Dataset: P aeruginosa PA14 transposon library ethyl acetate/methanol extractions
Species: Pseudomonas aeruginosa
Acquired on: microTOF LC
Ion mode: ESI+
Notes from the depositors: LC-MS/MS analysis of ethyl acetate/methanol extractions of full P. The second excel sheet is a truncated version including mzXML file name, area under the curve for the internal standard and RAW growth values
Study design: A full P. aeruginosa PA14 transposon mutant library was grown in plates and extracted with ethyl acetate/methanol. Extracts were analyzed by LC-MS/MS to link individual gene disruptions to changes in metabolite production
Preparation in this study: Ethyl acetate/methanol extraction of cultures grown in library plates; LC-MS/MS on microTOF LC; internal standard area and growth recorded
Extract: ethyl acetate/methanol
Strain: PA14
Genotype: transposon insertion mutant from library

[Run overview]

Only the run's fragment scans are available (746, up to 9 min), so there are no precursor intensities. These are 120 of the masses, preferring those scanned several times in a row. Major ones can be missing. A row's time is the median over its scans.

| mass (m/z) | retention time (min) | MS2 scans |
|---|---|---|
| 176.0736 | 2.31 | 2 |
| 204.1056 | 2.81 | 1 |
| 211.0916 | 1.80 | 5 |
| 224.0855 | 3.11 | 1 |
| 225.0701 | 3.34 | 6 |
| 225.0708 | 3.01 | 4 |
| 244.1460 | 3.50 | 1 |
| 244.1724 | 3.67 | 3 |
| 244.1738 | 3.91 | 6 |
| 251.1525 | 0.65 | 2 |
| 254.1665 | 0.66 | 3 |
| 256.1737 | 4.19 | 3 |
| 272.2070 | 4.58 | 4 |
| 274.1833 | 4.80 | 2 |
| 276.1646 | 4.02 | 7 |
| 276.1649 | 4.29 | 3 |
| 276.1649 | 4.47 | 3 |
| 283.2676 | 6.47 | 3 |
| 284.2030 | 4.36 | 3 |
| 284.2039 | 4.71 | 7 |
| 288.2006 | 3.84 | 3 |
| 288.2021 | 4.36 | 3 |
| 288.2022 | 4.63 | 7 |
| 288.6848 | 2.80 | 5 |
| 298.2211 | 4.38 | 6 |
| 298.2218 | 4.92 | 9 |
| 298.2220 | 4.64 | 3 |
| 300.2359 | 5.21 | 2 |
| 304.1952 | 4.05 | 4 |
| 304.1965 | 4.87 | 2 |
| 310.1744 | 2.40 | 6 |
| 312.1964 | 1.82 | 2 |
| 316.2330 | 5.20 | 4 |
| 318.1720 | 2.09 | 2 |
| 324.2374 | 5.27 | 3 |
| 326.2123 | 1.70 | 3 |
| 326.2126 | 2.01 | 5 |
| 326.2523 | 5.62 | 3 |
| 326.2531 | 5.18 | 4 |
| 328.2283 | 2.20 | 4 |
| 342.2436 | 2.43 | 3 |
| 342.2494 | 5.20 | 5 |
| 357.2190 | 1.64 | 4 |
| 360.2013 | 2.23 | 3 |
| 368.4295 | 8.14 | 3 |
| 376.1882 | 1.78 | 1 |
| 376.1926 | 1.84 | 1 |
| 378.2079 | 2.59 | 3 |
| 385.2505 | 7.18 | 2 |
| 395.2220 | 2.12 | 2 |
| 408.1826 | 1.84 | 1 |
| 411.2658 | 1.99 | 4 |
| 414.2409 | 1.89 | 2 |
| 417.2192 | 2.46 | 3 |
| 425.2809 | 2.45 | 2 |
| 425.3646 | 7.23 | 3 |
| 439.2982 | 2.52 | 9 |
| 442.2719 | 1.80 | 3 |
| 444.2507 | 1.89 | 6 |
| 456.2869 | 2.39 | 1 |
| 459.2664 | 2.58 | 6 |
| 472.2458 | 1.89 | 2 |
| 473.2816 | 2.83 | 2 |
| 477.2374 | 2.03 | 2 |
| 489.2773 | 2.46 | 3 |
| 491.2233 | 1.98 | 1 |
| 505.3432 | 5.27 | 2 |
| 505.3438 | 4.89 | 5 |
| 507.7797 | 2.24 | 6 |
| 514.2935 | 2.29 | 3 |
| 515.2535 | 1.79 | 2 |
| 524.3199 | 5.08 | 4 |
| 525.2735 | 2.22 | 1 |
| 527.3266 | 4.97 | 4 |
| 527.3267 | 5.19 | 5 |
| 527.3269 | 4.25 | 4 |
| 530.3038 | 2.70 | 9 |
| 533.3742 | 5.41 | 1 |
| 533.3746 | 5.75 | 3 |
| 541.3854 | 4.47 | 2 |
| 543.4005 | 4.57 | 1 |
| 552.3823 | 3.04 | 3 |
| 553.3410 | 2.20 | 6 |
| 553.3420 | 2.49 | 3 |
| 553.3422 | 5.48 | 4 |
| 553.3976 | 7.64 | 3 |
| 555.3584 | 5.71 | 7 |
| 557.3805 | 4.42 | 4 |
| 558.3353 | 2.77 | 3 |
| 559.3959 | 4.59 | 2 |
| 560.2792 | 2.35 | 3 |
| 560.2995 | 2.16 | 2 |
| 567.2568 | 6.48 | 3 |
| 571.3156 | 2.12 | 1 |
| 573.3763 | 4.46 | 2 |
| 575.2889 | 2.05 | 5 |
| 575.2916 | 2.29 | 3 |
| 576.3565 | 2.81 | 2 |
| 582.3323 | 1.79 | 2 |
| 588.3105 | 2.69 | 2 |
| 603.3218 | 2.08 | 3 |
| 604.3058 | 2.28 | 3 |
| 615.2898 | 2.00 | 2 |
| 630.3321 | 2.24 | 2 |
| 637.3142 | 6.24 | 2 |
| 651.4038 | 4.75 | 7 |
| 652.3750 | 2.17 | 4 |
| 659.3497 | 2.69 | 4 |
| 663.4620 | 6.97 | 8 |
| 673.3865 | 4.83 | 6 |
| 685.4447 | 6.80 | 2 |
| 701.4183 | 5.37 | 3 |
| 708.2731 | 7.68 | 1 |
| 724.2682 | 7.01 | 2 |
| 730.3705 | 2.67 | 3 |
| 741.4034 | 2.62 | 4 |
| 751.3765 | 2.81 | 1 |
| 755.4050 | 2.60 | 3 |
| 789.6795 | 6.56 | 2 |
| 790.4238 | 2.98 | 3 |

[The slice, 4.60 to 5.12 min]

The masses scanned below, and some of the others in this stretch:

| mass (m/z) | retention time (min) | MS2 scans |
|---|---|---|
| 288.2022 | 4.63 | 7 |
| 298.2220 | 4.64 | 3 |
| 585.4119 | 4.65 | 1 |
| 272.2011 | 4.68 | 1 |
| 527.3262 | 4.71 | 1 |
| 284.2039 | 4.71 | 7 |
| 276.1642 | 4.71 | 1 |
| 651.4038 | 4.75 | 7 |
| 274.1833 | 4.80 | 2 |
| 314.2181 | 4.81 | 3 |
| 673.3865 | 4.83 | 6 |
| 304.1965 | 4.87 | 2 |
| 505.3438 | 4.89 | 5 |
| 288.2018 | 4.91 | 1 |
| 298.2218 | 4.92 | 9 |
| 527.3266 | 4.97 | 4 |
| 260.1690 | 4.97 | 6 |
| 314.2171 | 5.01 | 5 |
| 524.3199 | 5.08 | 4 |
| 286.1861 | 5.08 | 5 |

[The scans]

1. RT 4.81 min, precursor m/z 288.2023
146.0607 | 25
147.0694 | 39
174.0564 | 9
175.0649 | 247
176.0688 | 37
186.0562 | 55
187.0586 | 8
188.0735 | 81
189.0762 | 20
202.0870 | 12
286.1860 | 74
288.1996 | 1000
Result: Reads as magnesium adduct ion (MgC14H29N2ONa+). Confidence 0.58.

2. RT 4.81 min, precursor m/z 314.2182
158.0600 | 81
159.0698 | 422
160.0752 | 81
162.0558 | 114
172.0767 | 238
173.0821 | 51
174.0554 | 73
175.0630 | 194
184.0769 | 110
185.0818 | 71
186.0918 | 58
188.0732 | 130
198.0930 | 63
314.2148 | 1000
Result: Reads as calcium adduct ion (CaC17H33NNa+). Confidence 0.66.

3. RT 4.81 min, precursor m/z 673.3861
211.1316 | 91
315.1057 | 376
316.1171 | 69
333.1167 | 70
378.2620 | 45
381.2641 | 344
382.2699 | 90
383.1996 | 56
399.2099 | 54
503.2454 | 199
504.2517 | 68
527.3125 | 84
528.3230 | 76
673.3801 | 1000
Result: Best ion formula, uncertain: C32H58NaO13+. This scan alone may not settle the call. Confidence 0.68.
Fragment ions: 673.3801 = precursor; 383.1996 = C18H32NaO7+
Ranked candidates for C32H58O13 [M+Na]+: 25% Rha-Rha-C10-C10, CCCCCCCC(CC(=O)O)OC(=O)CC(CCCCCCC)OC1OC(C)C(O)C(O)C1OC1OC(C)C(O)C(O)C1O; 4% CC1OC(OC2C(OCCCCCCCCCC(=O)OCCCCCCCCCC(=O)O)OC(C)C(O)C2O)C(O)C(O)C1O; 3% CCCCCCCC(CC(=O)O)OC(=O)CC(CCCCCCC)OC1OC(C)C(O)C(OC2OC(C)C(O)C(O)C2O)C1O; 68% not listed

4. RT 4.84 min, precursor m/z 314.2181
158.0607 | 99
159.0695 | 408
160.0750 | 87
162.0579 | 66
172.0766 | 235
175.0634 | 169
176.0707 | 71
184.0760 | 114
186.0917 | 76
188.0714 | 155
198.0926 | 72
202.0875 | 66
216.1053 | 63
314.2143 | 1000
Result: Reads as calcium adduct ion (CaC17H33NNa+). Confidence 0.66.

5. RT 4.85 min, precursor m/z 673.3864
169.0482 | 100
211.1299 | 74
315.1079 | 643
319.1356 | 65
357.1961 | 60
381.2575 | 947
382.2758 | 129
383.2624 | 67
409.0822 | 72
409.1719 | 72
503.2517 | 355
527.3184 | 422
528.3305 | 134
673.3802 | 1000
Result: Tentatively Rha-Rha-C10-C10, CCCCCCCC(CC(=O)O)OC(=O)CC(CCCCCCC)OC1OC(C)C(O)C(O)C1OC1OC(C)C(O)C(O)C1O or a related isomer (C32H58O13, [M+Na]+). This scan alone may not settle the call. Confidence 0.58.
Fragment ions: 673.3802 = precursor; 527.3184 = C26H48NaO9+; 381.2575 = C20H38NaO5+; 211.1299 = C10H20NaO3+

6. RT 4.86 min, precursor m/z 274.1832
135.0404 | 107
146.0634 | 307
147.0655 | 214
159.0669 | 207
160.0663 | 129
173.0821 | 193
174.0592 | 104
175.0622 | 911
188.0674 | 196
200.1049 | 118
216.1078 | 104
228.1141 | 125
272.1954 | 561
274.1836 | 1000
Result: Best ion formula, uncertain: C17H24NO2+. This scan alone may not settle the call.

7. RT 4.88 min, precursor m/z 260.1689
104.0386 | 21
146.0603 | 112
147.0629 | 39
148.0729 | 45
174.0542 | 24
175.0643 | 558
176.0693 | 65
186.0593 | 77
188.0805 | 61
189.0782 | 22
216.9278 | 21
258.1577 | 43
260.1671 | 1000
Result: C16H22NO2+; most likely C16H21NO2 as [M+H]+. No structure assigned. Confidence 0.75.
Fragment ions: 260.1671 = precursor; 174.0542 = C10H8NO2+; 146.0603 = C9H8NO+
Ranked candidates for C16H21NO2 [M+H]+: 24% 2-heptyl-3-hydroxy-4(1H)-Quinolone, CCCCCCCc1nc2ccccc2c(O)c1O; 76% not listed

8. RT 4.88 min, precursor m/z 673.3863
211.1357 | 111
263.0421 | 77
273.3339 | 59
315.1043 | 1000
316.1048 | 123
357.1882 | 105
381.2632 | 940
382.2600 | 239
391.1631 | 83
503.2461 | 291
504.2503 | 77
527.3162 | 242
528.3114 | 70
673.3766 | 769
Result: Best ion formula, uncertain: C32H58NaO13+. This scan alone may not settle the call. Confidence 0.68.
Fragment ions: 673.3766 = precursor; 527.3162 = C26H48NaO9+; 391.1631 = C17H27O10+; 263.0421 = C9H11O9+
Ranked candidates for C32H58O13 [M+Na]+: 24% Rha-Rha-C10-C10, CCCCCCCC(CC(=O)O)OC(=O)CC(CCCCCCC)OC1OC(C)C(O)C(O)C1OC1OC(C)C(O)C(O)C1O; 7% CCCCCCCC(CC(=O)O)OC(=O)CC(CCCCCCC)OC1OC(C)C(O)C(OC2OC(C)C(O)C(O)C2O)C1O; 6% CCCCCCCC(CC(=O)O)OC(=O)CC(CCCCCCC)OC1(OC2OC(C)C(O)C(O)C2O)COC(C)C(O)C1O; 4% CCCCCC(C)C(CC(=O)O)OC(=O)CC(OC1OC(C)C(O)C(O)C1OC1OC(C)C(O)C(O)C1O)C(C)CCCCC; 59% not listed

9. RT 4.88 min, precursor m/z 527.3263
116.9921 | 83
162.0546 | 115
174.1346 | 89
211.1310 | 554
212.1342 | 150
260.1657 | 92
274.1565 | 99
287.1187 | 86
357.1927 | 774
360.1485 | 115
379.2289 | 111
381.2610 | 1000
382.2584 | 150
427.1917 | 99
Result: Tentatively Rha-C10-C10, CCCCCCCC(CC(=O)O)OC(=O)CC(CCCCCCC)OC1OC(C)C(O)C(O)C1O or a related isomer (C26H48O9, [M+Na]+). This scan alone may not settle the call. Confidence 0.60.
Fragment ions: 427.1917 = C19H32NaO9+; 381.2610 = C20H38NaO5+; 379.2289 = C18H35O8+; 357.1927 = C18H29O7+

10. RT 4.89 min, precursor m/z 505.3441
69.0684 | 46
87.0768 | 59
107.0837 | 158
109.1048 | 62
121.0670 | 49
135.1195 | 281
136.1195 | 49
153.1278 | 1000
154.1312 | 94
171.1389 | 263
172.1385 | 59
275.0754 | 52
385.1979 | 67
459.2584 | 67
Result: Elutes with scan 9, and together they fit one molecule, C26H48O9, as [M+Na]+ there and [M+H]+ here. That would make the ion C26H49O9+.
Fragment ions: 275.0754 = C11H15O8+; 171.1389 = C10H19O2+; 153.1278 = C10H17O+; 107.0837 = C8H11+; 69.0684 = C5H9+

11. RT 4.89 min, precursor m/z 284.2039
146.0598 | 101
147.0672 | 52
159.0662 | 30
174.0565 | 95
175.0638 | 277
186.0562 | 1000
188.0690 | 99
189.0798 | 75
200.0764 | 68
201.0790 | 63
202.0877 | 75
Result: Best ion formula, uncertain: C19H26NO+. This scan alone may not settle the call. Some main peaks are unassigned, so the spectrum may be mixed.

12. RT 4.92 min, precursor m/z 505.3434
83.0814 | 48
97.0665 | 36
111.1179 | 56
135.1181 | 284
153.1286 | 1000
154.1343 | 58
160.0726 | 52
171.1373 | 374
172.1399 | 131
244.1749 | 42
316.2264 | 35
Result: Comes out with scan 9, and the two masses fit one molecule, C26H48O9, as [M+Na]+ there and [M+H]+ here. [M+H]+ of C26H48O9; probably Rha-C10-C10, CCCCCCCC(CC(=O)O)OC(=O)CC(CCCCCCC)OC1OC(C)C(O)C(O)C1O or a near isomer. Confidence 0.78. Class: Fatty Acyls.
Fragment ions: 171.1373 = C10H19O2+; 153.1286 = C10H17O+; 135.1181 = C10H15+; 111.1179 = C8H15+

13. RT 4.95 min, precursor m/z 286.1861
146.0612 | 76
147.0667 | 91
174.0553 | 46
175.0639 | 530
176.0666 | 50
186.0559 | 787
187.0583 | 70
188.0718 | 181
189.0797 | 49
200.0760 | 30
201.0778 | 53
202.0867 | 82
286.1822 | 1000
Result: Reads as calcium adduct ion (CaC15H29NNa+). Confidence 0.79.

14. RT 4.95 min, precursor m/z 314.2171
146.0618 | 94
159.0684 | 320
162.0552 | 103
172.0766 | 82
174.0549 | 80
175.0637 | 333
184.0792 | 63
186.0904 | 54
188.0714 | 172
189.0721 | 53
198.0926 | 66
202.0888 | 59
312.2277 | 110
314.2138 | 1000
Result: Best ion formula, uncertain: C20H28NO2+. Confidence 0.74.
Fragment ions: 314.2138 = precursor; 198.0926 = C13H12NO+; 188.0714 = C11H10NO2+; 186.0904 = C12H12NO+; 174.0549 = C10H8NO2+; 172.0766 = C11H10NO+; 162.0552 = C9H8NO2+; 146.0618 = C9H8NO+
Ranked candidates for C20H27NO2 [M+H]+: 7% 1-hydroxy-2-[(Z)-undec-4-enyl]quinolin-4-one, CCCCCCC=CCCCc1cc(=O)c2ccccc2n1O; 5% 1-methoxy-3-methyl-2-[(E)-non-2-enyl]quinolin-4-one, CCCCCCC=CCc1c(C)c(=O)c2ccccc2n1OC; 88% not listed

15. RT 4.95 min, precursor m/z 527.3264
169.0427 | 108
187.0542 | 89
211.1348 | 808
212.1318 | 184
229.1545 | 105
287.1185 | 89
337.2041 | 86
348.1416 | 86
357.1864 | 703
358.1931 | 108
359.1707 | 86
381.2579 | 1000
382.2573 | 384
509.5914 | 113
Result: Comes out with scan 12, and together they fit one molecule, C26H48O9, as [M+H]+ there and [M+Na]+ here. Tentatively Rha-C10-C10, CCCCCCCC(CC(=O)O)OC(=O)CC(CCCCCCC)OC1OC(C)C(O)C(O)C1O or a related isomer (C26H48O9, [M+Na]+). This scan alone may not settle the call. Confidence 0.62.
Fragment ions: 381.2579 = C20H38NaO5+; 229.1545 = C14H22NaO+; 211.1348 = C12H19O3+
Ranked candidates for C26H48O9 [M+Na]+: 47% Rha-C10-C10, CCCCCCCC(CC(=O)O)OC(=O)CC(CCCCCCC)OC1OC(C)C(O)C(O)C1O; 53% not listed

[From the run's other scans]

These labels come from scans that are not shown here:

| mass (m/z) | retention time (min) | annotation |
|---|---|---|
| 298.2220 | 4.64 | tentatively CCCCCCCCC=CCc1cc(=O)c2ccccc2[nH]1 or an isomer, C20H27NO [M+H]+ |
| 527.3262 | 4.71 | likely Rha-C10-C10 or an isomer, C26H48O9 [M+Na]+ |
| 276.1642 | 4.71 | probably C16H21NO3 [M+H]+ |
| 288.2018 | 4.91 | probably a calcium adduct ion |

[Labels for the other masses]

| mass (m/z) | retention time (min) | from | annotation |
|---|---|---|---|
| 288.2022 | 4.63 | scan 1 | probably a magnesium adduct ion |
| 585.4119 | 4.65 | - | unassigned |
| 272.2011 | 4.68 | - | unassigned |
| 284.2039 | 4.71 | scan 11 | tentatively C19H26NO+ (the spectrum may be mixed) |
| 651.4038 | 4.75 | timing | probably [M+H]+ of the molecule that gives 673.3865 (tentatively Rha-Rha-C10-C10 or an isomer) |
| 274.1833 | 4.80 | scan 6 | tentatively C17H24NO2+ |
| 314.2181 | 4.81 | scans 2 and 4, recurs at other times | probably a calcium adduct ion (perhaps background, or a peak's tail) |
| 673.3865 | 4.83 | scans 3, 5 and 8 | tentatively Rha-Rha-C10-C10 or an isomer, C32H58O13 [M+Na]+ |
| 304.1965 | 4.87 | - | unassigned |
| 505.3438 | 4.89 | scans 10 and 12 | likely Rha-C10-C10 or an isomer, C26H48O9 [M+H]+ |
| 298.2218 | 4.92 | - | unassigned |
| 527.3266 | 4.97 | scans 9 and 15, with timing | probably [M+Na]+ of the molecule that gives 505.3438 (likely Rha-C10-C10 or an isomer) |
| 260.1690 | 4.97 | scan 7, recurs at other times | probably C16H21NO2 [M+H]+ (perhaps background, or a peak's tail) |
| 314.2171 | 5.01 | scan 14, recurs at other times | tentatively C20H28NO2+ (perhaps background, or a peak's tail) |
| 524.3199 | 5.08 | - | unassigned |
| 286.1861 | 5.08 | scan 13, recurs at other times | probably a calcium adduct ion (perhaps background, or a peak's tail) |

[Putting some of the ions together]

- At 4.83 min, 2 masses probably come from one molecule, tentatively Rha-Rha-C10-C10 or an isomer (C32H58O13): 673.3865 [M+Na]+ and 651.4038 [M+H]+.
- At 4.89 min, 2 masses probably come from one molecule, likely Rha-C10-C10 or an isomer (C26H48O9): 505.3438 [M+H]+ and 527.3266 [M+Na]+.